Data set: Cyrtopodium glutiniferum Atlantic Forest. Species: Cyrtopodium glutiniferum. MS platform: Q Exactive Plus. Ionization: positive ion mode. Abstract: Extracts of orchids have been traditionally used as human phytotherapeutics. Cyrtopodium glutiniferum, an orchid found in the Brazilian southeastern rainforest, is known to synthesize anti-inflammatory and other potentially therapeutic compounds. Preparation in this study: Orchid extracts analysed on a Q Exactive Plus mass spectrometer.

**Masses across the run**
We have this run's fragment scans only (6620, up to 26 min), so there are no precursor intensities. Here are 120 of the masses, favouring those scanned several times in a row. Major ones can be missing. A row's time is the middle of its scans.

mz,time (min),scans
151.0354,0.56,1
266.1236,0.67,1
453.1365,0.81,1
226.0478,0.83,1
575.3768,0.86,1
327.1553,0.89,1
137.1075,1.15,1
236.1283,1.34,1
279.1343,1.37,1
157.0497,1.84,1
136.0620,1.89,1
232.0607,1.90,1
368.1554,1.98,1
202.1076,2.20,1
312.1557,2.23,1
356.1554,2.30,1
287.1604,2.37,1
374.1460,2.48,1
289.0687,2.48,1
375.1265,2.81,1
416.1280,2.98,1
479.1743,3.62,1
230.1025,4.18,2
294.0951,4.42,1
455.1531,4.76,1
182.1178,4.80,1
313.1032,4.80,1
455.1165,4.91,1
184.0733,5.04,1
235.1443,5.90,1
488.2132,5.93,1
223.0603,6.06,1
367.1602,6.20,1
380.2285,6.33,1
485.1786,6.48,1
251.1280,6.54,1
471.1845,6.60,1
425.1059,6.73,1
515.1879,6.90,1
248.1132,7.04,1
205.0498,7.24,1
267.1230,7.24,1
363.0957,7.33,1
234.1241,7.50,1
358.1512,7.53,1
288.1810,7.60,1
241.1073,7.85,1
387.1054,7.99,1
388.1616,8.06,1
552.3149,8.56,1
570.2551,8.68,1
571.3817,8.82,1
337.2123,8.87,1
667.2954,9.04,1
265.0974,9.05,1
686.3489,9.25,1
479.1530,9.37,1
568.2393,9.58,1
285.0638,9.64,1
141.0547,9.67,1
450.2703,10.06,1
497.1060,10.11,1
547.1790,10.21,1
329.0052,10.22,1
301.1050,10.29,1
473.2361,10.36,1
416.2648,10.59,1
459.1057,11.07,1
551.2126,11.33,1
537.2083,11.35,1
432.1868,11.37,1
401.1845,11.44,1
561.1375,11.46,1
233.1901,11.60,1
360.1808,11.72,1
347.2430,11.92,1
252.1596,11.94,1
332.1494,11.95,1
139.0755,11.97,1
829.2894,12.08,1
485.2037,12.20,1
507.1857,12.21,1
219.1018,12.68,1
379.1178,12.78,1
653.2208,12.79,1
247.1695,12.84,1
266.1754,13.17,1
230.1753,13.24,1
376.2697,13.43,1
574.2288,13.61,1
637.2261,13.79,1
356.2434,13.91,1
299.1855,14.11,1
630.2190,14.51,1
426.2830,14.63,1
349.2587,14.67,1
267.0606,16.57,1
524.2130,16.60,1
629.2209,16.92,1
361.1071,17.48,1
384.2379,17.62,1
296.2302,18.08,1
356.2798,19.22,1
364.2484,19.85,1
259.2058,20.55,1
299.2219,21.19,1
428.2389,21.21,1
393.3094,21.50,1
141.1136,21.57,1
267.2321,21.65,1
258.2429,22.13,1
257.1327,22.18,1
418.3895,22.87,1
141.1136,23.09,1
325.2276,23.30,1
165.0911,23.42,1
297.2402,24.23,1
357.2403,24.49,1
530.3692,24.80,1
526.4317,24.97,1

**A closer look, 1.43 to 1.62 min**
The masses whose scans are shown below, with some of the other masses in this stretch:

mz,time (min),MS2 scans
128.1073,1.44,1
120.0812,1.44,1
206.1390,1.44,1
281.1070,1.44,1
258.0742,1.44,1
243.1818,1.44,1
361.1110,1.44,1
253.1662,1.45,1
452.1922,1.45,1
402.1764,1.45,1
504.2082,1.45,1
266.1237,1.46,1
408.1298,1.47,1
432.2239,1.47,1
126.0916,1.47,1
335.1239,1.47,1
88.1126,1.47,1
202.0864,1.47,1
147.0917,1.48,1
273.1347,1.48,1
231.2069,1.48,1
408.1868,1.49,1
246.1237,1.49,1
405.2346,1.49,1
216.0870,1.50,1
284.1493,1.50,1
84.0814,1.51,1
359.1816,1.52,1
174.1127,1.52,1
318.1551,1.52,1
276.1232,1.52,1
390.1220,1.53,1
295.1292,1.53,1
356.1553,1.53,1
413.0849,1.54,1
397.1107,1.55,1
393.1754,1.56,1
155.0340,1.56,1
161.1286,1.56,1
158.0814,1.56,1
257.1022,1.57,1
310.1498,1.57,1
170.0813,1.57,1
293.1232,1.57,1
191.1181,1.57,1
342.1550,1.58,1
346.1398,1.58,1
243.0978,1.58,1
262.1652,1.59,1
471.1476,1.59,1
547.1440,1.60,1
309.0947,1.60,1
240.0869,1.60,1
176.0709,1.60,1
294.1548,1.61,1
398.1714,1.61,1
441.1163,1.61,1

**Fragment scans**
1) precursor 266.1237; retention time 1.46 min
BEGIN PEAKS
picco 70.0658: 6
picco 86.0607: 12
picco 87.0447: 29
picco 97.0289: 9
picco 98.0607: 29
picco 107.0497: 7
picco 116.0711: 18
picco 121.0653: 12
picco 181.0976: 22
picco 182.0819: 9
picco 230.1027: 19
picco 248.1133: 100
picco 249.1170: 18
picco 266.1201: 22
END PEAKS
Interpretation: Ion formula C10H20NO7+; adduct and structure open. Confidence 1.00.
Assigned peaks: 70.0658 C4H8N+ | 86.0607 C4H8NO+ | 87.0447 C4H7O2+ | 97.0289 C5H5O2+ | 98.0607 C5H8NO+ | 107.0497 C7H7O+ | 116.0711 C5H10NO2+ | 121.0653 C8H9O+ | 182.0819 C9H12NO3+ | 230.1027 C10H16NO5+ (2 H2O lost) | 248.1133 C10H18NO6+ (H2O lost)

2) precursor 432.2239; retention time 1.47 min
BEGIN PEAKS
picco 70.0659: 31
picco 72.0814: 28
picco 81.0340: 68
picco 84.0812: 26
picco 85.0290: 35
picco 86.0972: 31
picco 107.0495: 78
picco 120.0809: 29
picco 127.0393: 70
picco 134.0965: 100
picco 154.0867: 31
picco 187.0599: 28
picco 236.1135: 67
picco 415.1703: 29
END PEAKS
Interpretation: Low-mass fragments fit 154.0867 C8H12NO2+, 127.0393 C6H7O3+, 120.0809 C8H10N+, 107.0495 C7H7O+, 86.0972 C5H12N+, 85.0290 C4H5O2+, 84.0812 C5H10N+, 81.0340 C5H5O+, 72.0814 C4H10N+, 70.0659 C4H8N+. No formula scored well. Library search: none.

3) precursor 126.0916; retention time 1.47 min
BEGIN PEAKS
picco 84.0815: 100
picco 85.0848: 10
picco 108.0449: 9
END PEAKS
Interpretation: Best ion formula, uncertain: C7H12NO+. Confidence 0.89.
Assigned peaks: 84.0815 C5H10N+ (C2H2O lost)

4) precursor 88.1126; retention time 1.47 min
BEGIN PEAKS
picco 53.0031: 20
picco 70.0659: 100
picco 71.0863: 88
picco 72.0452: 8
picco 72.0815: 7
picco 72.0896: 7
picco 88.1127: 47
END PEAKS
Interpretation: Mass differences fit NH3 to 71.0863. Low-mass fragments fit 72.0815 C4H10N+, 71.0863 C5H11+. No formula scored well. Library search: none.

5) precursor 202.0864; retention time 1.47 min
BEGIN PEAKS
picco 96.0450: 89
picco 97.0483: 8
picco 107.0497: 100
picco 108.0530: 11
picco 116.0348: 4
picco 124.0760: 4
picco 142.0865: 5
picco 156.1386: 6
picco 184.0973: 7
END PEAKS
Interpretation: Best ion formula, uncertain: C12H12NO2+. Confidence 0.83.
Ranked candidates for C12H11NO2 [M+H]+: 1-[(4-hydroxyphenyl)methyl]pyrrole-2-carbaldehyde, O=Cc1cccn1Cc1ccc(O)cc1 (0.12) | 4-(pyridin-3-yloxymethyl)phenol, Oc1ccc(COc2cccnc2)cc1 (0.11) | 1-[(4-hydroxyphenyl)methyl]pyridin-4-one, O=c1ccn(Cc2ccc(O)cc2)cc1 (0.03) | not listed (0.74)
Assigned peaks: 96.0450 C5H6NO+ | 107.0497 C7H7O+ (C5H5NO lost)

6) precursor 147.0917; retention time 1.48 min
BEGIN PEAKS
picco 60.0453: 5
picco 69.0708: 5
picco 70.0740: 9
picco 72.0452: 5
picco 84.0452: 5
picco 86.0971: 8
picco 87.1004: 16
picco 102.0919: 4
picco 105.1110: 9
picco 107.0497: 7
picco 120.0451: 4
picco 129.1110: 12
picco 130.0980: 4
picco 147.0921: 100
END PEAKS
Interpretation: No formula scored well. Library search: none.

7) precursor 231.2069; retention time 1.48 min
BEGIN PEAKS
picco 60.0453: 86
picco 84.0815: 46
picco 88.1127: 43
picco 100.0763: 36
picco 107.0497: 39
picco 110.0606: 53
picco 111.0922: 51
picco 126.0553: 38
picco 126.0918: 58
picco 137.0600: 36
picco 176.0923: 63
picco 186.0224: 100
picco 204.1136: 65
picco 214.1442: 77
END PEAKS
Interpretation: Best ion formula, uncertain: C12H27N2O2+. The call may need more than this one scan. Confidence 0.81.
Ranked candidates for C12H26N2O2 [M+H]+: 2-amino-6-(dipropylamino)hexanoic acid, CCCN(CCC)CCCCC(N)C(=O)O (0.15) | 2-amino-6-(hexylamino)hexanoic acid, CCCCCCNCCCCC(N)C(=O)O (0.14) | not listed (0.71)
Assigned peaks: 60.0453 C2H6NO+ | 84.0815 C5H10N+ | 88.1127 C5H14N+ | 100.0763 C5H10NO+ | 107.0497 C7H7O+ | 110.0606 C6H8NO+ | 111.0922 C6H11N2+ | 126.0918 C7H12NO+

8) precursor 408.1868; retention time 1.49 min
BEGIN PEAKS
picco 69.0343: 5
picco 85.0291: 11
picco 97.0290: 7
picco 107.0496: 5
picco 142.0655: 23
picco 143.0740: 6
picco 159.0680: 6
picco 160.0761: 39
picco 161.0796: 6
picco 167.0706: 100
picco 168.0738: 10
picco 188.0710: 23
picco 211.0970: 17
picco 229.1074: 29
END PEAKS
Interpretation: Ion formula C17H30NO10+; adduct and structure open. Confidence 1.00.
Assigned peaks: 69.0343 C4H5O+ | 85.0291 C4H5O2+ | 97.0290 C5H5O2+ | 107.0496 C7H7O+ | 160.0761 C10H10NO+ | 167.0706 C9H11O3+ | 188.0710 C11H10NO2+ | 211.0970 C11H15O4+ | 229.1074 C11H17O5+

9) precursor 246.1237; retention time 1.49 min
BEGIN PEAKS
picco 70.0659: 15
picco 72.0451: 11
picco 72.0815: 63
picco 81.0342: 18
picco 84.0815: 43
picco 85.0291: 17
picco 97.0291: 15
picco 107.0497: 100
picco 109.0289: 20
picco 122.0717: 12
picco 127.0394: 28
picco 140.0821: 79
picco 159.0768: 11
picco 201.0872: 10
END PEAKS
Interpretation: Best ion formula, uncertain: C13H16N3O2+. Confidence 0.77.
Assigned peaks: 70.0659 C4H8N+ | 72.0451 C3H6NO+ | 72.0815 C4H10N+ | 81.0342 C5H5O+ | 84.0815 C5H10N+ | 85.0291 C4H5O2+ | 97.0291 C5H5O2+ | 107.0497 C7H7O+ | 109.0289 C6H5O2+ | 122.0717 C6H8N3+ | 140.0821 C6H10N3O+

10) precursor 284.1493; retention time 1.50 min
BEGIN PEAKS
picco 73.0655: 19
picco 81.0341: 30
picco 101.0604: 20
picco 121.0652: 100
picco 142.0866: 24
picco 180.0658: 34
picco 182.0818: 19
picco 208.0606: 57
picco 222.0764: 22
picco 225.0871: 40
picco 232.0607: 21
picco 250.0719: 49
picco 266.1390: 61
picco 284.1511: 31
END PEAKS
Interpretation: Best ion formula, uncertain: C14H22NO5+. Confidence 0.81.
Assigned peaks: 73.0655 C4H9O+ | 81.0341 C5H5O+ | 101.0604 C5H9O2+ | 121.0652 C8H9O+ | 142.0866 C7H12NO2+ | 180.0658 C9H10NO3+ | 182.0818 C9H12NO3+ | 222.0764 C11H12NO4+ | 266.1390 C14H20NO4+ (H2O lost) | 284.1511 C14H22NO5+ precursor

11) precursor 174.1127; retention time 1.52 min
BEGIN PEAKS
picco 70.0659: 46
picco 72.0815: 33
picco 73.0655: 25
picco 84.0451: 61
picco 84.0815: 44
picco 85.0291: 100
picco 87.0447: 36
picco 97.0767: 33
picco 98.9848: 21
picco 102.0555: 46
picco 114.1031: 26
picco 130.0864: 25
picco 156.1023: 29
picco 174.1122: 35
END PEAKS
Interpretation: Ion C8H16NO3+, likely [M+H]+ of C8H15NO3; structure open. Confidence 0.87.
Assigned peaks: 70.0659 C4H8N+ | 72.0815 C4H10N+ | 73.0655 C4H9O+ | 84.0451 C4H6NO+ (C4H10O2 lost) | 84.0815 C5H10N+ (C3H6O3 lost) | 85.0291 C4H5O2+ (C4H11NO lost) | 87.0447 C4H7O2+ (C4H9NO lost) | 102.0555 C4H8NO2+ (C4H8O lost) | 130.0864 C6H12NO2+ (C2H4O lost) | 156.1023 C8H14NO2+ (H2O lost) | 174.1122 C8H16NO3+ precursor

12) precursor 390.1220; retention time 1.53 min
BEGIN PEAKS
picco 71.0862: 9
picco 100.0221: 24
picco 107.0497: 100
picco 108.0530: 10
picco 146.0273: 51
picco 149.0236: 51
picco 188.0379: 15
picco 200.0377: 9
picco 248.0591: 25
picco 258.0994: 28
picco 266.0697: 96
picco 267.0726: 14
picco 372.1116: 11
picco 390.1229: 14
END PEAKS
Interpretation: Ion C16H24NO8S+, likely [M+H]+ of C16H23NO8S; structure open. Confidence 0.96.
Assigned peaks: 71.0862 C5H11+ | 100.0221 C4H6NS+ | 107.0497 C7H7O+ | 146.0273 C5H8NO2S+ | 149.0236 C8H5O3+ | 188.0379 C7H10NO3S+ | 200.0377 C8H10NO3S+ | 248.0591 C9H14NO5S+ | 266.0697 C9H16NO6S+ | 372.1116 C16H22NO7S+ (H2O lost) | 390.1229 C16H24NO8S+ precursor

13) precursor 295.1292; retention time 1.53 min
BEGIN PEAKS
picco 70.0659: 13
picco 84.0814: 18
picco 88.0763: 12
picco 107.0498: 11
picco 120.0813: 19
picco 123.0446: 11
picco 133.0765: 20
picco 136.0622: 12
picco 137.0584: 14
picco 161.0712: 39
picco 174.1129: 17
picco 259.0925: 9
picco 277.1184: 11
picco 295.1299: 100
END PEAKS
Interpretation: Ion formula C14H19N2O5+; adduct and structure open. Confidence 0.99.
Assigned peaks: 70.0659 C4H8N+ | 84.0814 C5H10N+ | 88.0763 C4H10NO+ | 107.0498 C7H7O+ | 120.0813 C8H10N+ | 123.0446 C7H7O2+ | 133.0765 C8H9N2+ | 161.0712 C9H9N2O+ | 174.1129 C8H16NO3+ | 295.1299 C14H19N2O5+ precursor

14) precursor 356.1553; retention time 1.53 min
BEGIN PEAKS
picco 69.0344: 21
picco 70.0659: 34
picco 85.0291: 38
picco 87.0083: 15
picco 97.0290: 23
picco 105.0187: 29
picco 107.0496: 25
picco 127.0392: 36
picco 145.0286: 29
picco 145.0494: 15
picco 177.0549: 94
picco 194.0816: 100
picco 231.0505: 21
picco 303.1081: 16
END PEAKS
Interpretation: Best ion formula, uncertain: C13H26NO10+. Confidence 0.53.
Assigned peaks: 69.0344 C4H5O+ | 70.0659 C4H8N+ | 85.0291 C4H5O2+ | 87.0083 C3H3O3+ | 97.0290 C5H5O2+ | 105.0187 C3H5O4+ | 107.0496 C7H7O+ | 127.0392 C6H7O3+ | 145.0286 C9H5O2+ | 145.0494 C6H9O4+ | 177.0549 C10H9O3+ | 194.0816 C10H12NO3+ | 303.1081 C13H19O8+ (2 H2O + NH3 lost)

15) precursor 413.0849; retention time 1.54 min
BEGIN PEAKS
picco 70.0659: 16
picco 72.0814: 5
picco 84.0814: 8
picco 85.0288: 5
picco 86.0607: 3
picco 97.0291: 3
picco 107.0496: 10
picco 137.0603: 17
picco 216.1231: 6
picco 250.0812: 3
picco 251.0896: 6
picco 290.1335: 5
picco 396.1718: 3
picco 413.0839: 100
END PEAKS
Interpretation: Low-mass fragments fit 137.0603 C8H9O2+, 107.0496 C7H7O+, 97.0291 C5H5O2+, 86.0607 C4H8NO+, 85.0288 C4H5O2+, 84.0814 C5H10N+, 72.0814 C4H10N+. No formula scored well. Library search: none.

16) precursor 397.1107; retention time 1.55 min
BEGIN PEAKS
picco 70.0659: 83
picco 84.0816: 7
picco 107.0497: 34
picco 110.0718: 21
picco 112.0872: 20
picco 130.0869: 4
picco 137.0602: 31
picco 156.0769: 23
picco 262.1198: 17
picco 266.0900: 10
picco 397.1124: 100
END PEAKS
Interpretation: Candidate ion formulas, none certain: C14H17N6O8+ 0.76. Top candidate: [M+H]+ of C14H16N6O8. If C14H17N6O8+: fragment formulas: 266.0900 C10H12N5O4+, 262.1198 C13H16N3O3+, 156.0769 C6H10N3O2+, 137.0602 C8H9O2+, 130.0869 C6H12NO2+, 112.0872 C5H10N3+, 110.0718 C5H8N3+, 107.0497 C7H7O+, 84.0816 C5H10N+, 70.0659 C4H8N+. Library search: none.

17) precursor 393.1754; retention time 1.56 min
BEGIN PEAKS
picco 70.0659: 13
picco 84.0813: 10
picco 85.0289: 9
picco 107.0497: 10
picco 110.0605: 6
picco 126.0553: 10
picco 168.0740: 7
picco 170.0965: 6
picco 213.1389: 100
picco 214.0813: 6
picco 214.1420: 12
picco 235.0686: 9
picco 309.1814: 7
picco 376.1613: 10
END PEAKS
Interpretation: Low-mass fragments fit 126.0553 C6H8NO2+, 110.0605 C6H8NO+, 107.0497 C7H7O+, 85.0289 C4H5O2+, 84.0813 C5H10N+, 70.0659 C4H8N+. No formula scored well. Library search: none.

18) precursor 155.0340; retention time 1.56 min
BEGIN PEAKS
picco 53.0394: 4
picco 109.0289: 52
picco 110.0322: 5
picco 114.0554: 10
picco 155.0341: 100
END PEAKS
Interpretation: Ion C7H7O4+, likely [M+H]+ of C7H6O4; structure open. Confidence 0.94.
Assigned peaks: 53.0394 C4H5+ | 109.0289 C6H5O2+ (CH2O2 lost) | 155.0341 C7H7O4+ precursor

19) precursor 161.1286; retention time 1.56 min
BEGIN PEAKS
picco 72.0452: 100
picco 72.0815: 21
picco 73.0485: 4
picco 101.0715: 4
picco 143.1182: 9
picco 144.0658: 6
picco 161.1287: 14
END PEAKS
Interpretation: Ion formula C7H17N2O2+; adduct and structure open. Confidence 1.00.
Assigned peaks: 72.0452 C3H6NO+ (C4H11NO lost) | 72.0815 C4H10N+ (C3H7NO2 lost) | 101.0715 C4H9N2O+ (C3H8O lost) | 143.1182 C7H15N2O+ (H2O lost) | 161.1287 C7H17N2O2+ precursor

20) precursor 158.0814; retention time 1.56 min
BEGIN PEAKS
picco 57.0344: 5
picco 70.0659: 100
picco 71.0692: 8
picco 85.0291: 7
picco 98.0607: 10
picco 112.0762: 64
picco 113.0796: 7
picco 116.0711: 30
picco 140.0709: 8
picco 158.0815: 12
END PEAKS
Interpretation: Ion formula C7H12NO3+; adduct and structure open. Confidence 1.00. Likely class: Carboxylic acids and derivatives.
Assigned peaks: 57.0344 C3H5O+ | 70.0659 C4H8N+ (C3H4O3 lost) | 85.0291 C4H5O2+ (C3H7NO lost) | 98.0607 C5H8NO+ (C2H4O2 lost) | 112.0762 C6H10NO+ (CH2O2 lost) | 116.0711 C5H10NO2+ (C2H2O lost) | 140.0709 C7H10NO2+ (H2O lost) | 158.0815 C7H12NO3+ precursor

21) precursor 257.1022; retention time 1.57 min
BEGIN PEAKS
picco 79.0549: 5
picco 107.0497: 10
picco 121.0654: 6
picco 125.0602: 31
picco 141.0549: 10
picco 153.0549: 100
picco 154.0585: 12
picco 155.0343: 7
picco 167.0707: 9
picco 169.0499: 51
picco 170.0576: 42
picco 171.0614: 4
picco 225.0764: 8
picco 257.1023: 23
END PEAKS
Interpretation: Ion C12H17O6+, likely [M+H]+ of C12H16O6; structure open. Confidence 0.77.
Assigned peaks: 79.0549 C6H7+ | 107.0497 C7H7O+ | 121.0654 C8H9O+ | 125.0602 C7H9O2+ | 141.0549 C7H9O3+ | 153.0549 C8H9O3+ | 155.0343 C7H7O4+ | 167.0707 C9H11O3+ (C3H6O3 lost) | 169.0499 C8H9O4+ (C4H8O2 lost) | 170.0576 C8H10O4+• | 225.0764 C11H13O5+ (CH4O lost) | 257.1023 C12H17O6+ precursor

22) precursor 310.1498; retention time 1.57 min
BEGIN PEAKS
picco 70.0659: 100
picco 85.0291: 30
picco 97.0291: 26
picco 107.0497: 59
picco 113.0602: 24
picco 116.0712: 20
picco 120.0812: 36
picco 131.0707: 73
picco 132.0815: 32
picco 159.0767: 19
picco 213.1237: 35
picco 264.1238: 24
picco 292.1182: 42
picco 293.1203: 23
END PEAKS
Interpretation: Best ion formula, uncertain: C12H24NO8+. Confidence 0.62.
Assigned peaks: 85.0291 C4H5O2+ | 97.0291 C5H5O2+ | 107.0497 C7H7O+ | 113.0602 C6H9O2+ | 131.0707 C6H11O3+

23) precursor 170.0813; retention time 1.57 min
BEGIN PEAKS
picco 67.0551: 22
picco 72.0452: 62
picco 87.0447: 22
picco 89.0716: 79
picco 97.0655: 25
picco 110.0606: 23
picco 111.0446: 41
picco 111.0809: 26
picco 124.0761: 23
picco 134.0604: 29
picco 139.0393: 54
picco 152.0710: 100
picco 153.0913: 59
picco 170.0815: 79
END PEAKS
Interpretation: Ion formula C8H12NO3+; adduct and structure open. Confidence 0.98.
Assigned peaks: 67.0551 C5H7+ | 72.0452 C3H6NO+ (C5H6O2 lost) | 87.0447 C4H7O2+ (C4H5NO lost) | 97.0655 C6H9O+ (C2H3NO2 lost) | 110.0606 C6H8NO+ (C2H4O2 lost) | 111.0446 C6H7O2+ (C2H5NO lost) | 111.0809 C7H11O+ (CHNO2 lost) | 124.0761 C7H10NO+ (CH2O2 lost) | 134.0604 C8H8NO+ (2 H2O lost) | 139.0393 C7H7O3+ (CH5N lost) | 152.0710 C8H10NO2+ (H2O lost) | 170.0815 C8H12NO3+ precursor

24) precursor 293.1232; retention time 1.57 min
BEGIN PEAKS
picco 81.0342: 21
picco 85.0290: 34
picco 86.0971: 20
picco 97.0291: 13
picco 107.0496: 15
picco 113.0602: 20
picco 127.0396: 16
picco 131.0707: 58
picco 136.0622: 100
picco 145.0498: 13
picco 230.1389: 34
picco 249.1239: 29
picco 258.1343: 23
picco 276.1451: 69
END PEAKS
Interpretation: Mass differences fit C6H10O5 to 131.0707, C6H12O6 to 113.0602. Low-mass fragments fit 145.0498 C6H9O4+, 136.0622 C5H6N5+, 131.0707 C6H11O3+, 127.0396 C6H7O3+, 113.0602 C6H9O2+, 97.0291 C5H5O2+, 86.0971 C5H12N+, 85.0290 C4H5O2+, 81.0342 C5H5O+. No formula scored well. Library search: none.

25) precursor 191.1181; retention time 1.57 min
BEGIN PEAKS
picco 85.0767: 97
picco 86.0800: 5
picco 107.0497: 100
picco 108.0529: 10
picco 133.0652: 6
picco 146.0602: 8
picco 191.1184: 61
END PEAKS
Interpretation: Ion formula C11H15N2O+; adduct and structure open. Confidence 0.99.
Assigned peaks: 85.0767 C4H9N2+ | 107.0497 C7H7O+ (C4H8N2 lost) | 133.0652 C9H9O+ (C2H6N2 lost) | 146.0602 C9H8NO+ (C2H7N lost) | 191.1184 C11H15N2O+ precursor

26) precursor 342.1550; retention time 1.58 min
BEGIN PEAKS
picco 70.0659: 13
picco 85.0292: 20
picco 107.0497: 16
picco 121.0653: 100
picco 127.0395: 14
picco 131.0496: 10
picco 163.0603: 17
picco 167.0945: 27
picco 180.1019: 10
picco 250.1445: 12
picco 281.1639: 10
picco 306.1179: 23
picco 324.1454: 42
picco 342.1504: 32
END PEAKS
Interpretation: Ion C16H24NO7+, likely [M+H]+ of C16H23NO7; structure open. Confidence 0.86.
Ranked candidates for C16H23NO7 [M+H]+: COc1cc(C=CCNC(C=O)C(O)C(O)C(O)CO)ccc1O (0.07) | CC(=O)NCCc1ccc(OC2OC(CO)C(O)C(O)C2O)cc1 (0.03) | not listed (0.90)
Assigned peaks: 70.0659 C4H8N+ | 85.0292 C4H5O2+ | 107.0497 C7H7O+ | 121.0653 C8H9O+ | 127.0395 C6H7O3+ | 131.0496 C9H7O+ | 163.0603 C6H11O5+ | 167.0945 C9H13NO2+• | 180.1019 C10H14NO2+ | 250.1445 C14H20NO3+ (C2H4O4 lost) | 324.1454 C16H22NO6+ (H2O lost)

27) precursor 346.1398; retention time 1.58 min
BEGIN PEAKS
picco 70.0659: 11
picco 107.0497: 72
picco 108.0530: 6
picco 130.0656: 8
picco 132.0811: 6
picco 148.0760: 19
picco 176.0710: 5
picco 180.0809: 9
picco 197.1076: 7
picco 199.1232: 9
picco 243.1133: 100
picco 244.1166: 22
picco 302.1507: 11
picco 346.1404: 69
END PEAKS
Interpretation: Mass differences fit CO2 to 302.1507. Candidate ion formulas, none certain: C17H20N3O5+ 0.54. Top candidate: [M+H]+ of C17H19N3O5. If C17H20N3O5+: assigned ions: 302.1507 C16H20N3O3+, 243.1133 C14H15N2O2+, 199.1232 C13H15N2+, 197.1076 C13H13N2+, 180.0809 C13H10N+, 176.0710 C10H10NO2+, 148.0760 C9H10NO+, 132.0811 C9H10N+, 130.0656 C9H8N+, 107.0497 C7H7O+, 70.0659 C4H8N+. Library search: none.

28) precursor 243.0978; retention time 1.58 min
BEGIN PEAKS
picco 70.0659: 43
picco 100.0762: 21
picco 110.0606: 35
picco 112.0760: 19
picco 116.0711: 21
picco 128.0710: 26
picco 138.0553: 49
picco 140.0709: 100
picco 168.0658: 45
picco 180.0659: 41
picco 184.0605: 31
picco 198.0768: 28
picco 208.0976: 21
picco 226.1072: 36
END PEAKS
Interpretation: Ion C10H15N2O5+, likely [M+H]+ of C10H14N2O5; structure open. Confidence 0.84.
Assigned peaks: 70.0659 C4H8N+ | 100.0762 C5H10NO+ | 110.0606 C6H8NO+ | 112.0760 C6H10NO+ | 116.0711 C5H10NO2+ | 128.0710 C6H10NO2+ | 138.0553 C7H8NO2+ | 140.0709 C7H10NO2+ | 168.0658 C8H10NO3+ (C2H5NO2 lost) | 180.0659 C9H10NO3+ (CH5NO2 lost) | 184.0605 C8H10NO4+ (C2H5NO lost) | 198.0768 C9H12NO4+ (CH3NO lost)

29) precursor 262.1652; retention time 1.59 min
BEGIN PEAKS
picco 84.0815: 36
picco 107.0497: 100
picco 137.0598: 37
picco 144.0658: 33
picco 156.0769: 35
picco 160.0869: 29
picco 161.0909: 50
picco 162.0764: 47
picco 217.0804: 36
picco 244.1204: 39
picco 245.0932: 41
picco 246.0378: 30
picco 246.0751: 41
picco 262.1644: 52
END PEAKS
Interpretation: Low-mass fragments fit 144.0658 C6H10NO3+, 84.0815 C5H10N+. No formula scored well. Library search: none.

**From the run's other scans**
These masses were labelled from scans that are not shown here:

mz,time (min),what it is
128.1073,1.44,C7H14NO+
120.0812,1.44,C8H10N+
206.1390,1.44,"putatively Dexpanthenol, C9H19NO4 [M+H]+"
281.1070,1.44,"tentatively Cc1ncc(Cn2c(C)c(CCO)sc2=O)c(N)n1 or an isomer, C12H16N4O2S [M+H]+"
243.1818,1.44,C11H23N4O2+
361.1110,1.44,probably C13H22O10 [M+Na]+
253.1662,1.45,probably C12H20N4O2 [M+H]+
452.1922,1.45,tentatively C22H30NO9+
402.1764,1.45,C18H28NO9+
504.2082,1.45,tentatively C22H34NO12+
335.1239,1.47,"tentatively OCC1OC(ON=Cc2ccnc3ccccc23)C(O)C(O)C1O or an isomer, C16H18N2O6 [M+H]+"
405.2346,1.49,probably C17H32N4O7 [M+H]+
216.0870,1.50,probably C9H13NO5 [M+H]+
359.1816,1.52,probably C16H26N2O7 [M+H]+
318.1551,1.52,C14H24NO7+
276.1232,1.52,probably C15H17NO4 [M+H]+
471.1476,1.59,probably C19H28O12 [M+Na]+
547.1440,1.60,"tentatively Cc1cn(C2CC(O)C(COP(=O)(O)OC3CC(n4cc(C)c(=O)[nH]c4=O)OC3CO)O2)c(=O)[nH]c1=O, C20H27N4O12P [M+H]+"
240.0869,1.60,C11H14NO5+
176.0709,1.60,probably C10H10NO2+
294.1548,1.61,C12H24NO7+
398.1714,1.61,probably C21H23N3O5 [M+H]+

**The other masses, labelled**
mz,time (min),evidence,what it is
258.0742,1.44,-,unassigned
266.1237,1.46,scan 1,C10H20NO7+
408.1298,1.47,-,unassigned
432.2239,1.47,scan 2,unassigned
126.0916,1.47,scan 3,tentatively C7H12NO+
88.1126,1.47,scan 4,unassigned
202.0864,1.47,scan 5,tentatively C12H12NO2+
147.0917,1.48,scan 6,unassigned
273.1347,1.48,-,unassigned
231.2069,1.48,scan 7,tentatively C12H27N2O2+
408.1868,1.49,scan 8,C17H30NO10+
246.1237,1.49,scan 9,tentatively C13H16N3O2+
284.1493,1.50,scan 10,tentatively C14H22NO5+
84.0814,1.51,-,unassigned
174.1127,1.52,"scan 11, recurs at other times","probably C8H15NO3 [M+H]+ (perhaps background, or a peak's tail)"
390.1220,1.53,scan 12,probably C16H23NO8S [M+H]+
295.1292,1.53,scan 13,C14H19N2O5+
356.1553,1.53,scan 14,tentatively C13H26NO10+
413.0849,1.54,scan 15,unassigned
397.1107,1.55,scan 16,unassigned
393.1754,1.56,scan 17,unassigned
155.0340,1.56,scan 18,probably C7H6O4 [M+H]+
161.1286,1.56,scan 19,C7H17N2O2+
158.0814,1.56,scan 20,C7H12NO3+
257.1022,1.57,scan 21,probably C12H16O6 [M+H]+
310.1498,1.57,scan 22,tentatively C12H24NO8+
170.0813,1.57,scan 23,C8H12NO3+
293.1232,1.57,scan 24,unassigned
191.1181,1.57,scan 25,C11H15N2O+
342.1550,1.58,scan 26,probably C16H23NO7 [M+H]+
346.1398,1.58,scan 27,unassigned
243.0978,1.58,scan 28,probably C10H14N2O5 [M+H]+
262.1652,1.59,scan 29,unassigned
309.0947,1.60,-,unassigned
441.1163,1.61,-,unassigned